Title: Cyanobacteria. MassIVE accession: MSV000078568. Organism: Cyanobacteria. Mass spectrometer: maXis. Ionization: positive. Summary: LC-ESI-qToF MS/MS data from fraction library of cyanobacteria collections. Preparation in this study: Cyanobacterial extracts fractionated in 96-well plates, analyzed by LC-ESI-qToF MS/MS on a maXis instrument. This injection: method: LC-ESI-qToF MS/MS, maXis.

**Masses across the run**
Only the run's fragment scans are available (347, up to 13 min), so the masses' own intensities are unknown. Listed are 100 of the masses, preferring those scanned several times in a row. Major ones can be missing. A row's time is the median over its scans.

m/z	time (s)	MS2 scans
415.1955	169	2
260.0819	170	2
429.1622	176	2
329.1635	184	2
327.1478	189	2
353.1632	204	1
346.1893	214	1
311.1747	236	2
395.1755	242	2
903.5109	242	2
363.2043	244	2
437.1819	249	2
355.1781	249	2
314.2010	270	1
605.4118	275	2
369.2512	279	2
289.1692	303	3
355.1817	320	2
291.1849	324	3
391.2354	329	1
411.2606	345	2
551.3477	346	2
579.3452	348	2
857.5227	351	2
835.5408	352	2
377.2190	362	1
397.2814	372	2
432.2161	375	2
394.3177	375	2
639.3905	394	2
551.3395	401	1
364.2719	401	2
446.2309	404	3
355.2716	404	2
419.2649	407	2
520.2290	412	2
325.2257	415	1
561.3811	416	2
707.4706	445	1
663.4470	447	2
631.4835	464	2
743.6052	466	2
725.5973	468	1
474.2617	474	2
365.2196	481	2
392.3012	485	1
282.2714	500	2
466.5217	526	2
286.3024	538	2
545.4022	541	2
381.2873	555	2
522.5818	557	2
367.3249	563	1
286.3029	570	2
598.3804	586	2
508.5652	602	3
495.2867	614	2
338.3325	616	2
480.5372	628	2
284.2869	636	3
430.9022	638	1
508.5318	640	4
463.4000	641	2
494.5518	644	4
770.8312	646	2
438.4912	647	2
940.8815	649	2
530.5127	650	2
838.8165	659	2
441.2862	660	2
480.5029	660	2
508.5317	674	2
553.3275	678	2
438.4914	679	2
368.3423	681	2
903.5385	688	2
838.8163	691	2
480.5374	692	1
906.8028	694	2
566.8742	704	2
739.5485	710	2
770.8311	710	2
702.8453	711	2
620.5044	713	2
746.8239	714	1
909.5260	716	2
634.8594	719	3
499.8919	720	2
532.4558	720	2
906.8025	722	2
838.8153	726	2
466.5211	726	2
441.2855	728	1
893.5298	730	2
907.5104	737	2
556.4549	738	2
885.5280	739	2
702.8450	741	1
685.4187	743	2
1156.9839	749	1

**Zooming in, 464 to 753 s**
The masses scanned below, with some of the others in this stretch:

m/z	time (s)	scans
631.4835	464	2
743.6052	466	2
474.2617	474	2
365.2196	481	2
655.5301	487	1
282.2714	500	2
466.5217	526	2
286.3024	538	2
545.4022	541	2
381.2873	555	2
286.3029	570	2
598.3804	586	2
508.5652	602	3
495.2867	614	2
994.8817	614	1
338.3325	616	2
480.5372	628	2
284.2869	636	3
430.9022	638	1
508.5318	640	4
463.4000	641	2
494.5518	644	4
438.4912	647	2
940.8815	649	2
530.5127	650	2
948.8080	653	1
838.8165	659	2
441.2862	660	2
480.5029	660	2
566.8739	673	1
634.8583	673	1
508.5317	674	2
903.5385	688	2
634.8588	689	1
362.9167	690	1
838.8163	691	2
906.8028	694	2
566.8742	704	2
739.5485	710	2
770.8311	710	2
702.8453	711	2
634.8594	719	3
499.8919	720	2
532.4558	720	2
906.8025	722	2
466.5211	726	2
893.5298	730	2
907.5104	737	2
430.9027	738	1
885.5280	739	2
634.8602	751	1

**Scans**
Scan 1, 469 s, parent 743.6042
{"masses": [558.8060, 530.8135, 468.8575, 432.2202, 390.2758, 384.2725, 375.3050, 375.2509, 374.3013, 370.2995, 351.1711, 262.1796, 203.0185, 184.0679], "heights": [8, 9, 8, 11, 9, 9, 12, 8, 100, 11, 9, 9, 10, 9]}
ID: Best ion formula, uncertain: C42H84N2O6P+.

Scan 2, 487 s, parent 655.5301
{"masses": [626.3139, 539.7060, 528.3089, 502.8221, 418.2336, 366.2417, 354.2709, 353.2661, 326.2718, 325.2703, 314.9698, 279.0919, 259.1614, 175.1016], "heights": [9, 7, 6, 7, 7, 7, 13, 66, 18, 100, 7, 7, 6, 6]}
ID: Best ion formula, uncertain: C42H71O5+.
Fragment ions: 353.2661 C21H37O4+; 325.2703 C20H37O3+

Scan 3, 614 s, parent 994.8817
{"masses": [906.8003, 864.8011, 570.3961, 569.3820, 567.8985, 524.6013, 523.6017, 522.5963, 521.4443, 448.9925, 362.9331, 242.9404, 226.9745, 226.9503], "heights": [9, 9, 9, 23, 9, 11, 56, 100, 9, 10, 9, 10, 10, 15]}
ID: Best ion formula, uncertain: C64H116NO6+. Much of the strong signal is not assigned to this ion.

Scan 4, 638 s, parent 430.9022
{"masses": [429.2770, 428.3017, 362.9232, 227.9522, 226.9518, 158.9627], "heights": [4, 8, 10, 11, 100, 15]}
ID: Reads as inorganic or metal-containing ion.

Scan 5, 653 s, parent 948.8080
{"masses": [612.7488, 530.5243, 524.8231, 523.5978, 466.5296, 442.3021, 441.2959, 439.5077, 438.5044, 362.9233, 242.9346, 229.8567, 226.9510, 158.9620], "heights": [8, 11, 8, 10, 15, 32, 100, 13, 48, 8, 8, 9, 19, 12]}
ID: Best ion formula, uncertain: C59H107NNaO6+. This ion alone may not settle the call.
Fragment ions: 466.5296 C32H68N+; 438.5044 C30H64N+

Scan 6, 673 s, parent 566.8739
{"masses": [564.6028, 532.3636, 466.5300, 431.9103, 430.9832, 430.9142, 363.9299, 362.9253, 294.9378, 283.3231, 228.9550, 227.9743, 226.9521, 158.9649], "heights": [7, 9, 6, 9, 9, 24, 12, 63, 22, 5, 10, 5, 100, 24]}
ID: Reads as inorganic or metal-containing ion.

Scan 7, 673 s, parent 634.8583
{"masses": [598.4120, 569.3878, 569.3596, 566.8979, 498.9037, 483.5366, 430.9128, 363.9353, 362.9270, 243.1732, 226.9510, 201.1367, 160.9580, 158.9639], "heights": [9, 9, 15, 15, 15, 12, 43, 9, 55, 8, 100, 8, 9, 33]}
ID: Reads as inorganic or metal-containing ion. This scan alone may not settle the call.

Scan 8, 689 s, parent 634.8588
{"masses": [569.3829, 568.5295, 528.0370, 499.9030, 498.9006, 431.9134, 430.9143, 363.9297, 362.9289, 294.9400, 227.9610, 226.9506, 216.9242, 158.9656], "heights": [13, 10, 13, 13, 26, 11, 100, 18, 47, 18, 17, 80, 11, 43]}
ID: Reads as inorganic or metal-containing ion.

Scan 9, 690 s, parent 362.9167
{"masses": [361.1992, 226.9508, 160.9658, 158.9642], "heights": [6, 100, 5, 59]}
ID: Reads as inorganic or metal-containing ion.

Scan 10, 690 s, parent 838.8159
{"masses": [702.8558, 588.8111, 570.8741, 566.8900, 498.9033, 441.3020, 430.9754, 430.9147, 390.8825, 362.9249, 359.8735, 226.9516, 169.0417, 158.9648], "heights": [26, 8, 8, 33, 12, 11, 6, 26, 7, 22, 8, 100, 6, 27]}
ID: Likely salt cluster ion: C9H11N2O25Na11K+. This scan alone may not settle the call.

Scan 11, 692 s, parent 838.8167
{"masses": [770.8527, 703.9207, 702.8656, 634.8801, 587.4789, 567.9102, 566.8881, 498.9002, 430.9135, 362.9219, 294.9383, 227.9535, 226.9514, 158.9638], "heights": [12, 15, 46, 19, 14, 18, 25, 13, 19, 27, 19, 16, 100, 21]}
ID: Likely salt cluster ion: C9H11N2O25Na11K+. This scan alone may not settle the call.

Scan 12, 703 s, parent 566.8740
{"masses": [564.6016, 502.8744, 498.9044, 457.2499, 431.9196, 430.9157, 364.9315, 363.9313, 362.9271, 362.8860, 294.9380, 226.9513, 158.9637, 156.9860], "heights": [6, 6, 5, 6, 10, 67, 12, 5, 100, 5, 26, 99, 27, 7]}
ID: Reads as inorganic or metal-containing ion.

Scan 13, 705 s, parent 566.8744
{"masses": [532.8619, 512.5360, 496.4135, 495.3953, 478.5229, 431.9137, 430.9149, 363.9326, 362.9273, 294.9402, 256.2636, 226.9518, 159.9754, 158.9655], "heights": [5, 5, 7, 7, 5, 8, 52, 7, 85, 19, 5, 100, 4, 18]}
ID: Reads as inorganic or metal-containing ion.

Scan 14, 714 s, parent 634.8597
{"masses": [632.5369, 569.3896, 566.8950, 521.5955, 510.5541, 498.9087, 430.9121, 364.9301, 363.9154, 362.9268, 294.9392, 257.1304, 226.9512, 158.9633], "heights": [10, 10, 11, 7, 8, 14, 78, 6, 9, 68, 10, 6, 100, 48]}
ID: Reads as inorganic or metal-containing ion. This scan alone may not settle the call.

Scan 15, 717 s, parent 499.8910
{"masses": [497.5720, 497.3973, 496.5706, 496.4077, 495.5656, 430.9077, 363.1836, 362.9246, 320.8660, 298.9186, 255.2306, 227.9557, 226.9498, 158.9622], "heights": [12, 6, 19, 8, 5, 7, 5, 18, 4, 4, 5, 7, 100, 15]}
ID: Reads as inorganic or metal-containing ion.

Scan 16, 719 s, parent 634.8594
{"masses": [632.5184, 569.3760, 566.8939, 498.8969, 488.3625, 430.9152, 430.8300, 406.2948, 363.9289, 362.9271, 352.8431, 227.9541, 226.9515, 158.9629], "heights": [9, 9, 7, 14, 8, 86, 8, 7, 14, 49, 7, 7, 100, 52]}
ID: Reads as inorganic or metal-containing ion.

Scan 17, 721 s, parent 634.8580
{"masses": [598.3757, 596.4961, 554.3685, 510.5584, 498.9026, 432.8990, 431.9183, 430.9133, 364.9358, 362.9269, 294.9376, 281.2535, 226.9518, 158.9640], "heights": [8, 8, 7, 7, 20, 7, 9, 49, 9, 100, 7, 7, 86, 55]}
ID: Reads as inorganic or metal-containing ion.

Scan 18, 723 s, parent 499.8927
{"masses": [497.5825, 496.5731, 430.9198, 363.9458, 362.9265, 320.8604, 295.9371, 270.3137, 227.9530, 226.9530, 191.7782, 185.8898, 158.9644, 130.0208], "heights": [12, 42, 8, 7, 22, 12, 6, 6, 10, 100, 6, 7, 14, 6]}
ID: Reads as inorganic or metal-containing ion.

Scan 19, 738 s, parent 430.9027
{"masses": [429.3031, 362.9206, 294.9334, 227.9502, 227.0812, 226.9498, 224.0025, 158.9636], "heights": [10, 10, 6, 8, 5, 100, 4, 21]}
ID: Reads as inorganic or metal-containing ion.

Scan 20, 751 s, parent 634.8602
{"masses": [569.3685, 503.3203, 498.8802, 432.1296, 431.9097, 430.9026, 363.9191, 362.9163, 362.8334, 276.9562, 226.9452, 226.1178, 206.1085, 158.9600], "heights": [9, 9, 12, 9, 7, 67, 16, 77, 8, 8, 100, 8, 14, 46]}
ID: Reads as inorganic or metal-containing ion. This scan alone may not settle the call.

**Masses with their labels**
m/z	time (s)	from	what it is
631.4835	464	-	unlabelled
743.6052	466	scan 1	tentatively C42H84N2O6P+
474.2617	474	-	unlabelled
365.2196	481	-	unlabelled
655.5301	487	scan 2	tentatively C42H71O5+
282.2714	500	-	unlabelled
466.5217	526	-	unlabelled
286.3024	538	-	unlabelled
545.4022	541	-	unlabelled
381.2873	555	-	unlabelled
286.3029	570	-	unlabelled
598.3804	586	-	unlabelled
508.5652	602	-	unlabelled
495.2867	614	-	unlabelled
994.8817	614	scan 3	tentatively C64H116NO6+ (the spectrum may be mixed)
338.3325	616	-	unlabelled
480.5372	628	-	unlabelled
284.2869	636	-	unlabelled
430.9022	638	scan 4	probably an inorganic or metal-containing ion
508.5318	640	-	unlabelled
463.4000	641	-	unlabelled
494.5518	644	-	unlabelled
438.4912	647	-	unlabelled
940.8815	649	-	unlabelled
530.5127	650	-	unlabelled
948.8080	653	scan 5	tentatively C59H107NNaO6+
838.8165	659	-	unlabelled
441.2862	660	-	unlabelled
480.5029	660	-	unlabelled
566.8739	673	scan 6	probably an inorganic or metal-containing ion
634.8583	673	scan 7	probably an inorganic or metal-containing ion
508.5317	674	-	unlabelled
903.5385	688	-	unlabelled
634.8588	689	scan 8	probably an inorganic or metal-containing ion
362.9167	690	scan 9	probably an inorganic or metal-containing ion
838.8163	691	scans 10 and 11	probably a salt cluster ion
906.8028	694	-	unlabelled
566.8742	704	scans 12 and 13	probably an inorganic or metal-containing ion
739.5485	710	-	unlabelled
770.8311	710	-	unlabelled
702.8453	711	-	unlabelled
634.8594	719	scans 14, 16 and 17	probably an inorganic or metal-containing ion
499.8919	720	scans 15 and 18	probably an inorganic or metal-containing ion
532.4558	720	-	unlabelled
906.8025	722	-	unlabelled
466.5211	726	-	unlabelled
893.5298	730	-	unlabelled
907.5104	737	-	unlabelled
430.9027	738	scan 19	probably an inorganic or metal-containing ion
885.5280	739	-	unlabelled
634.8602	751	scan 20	probably an inorganic or metal-containing ion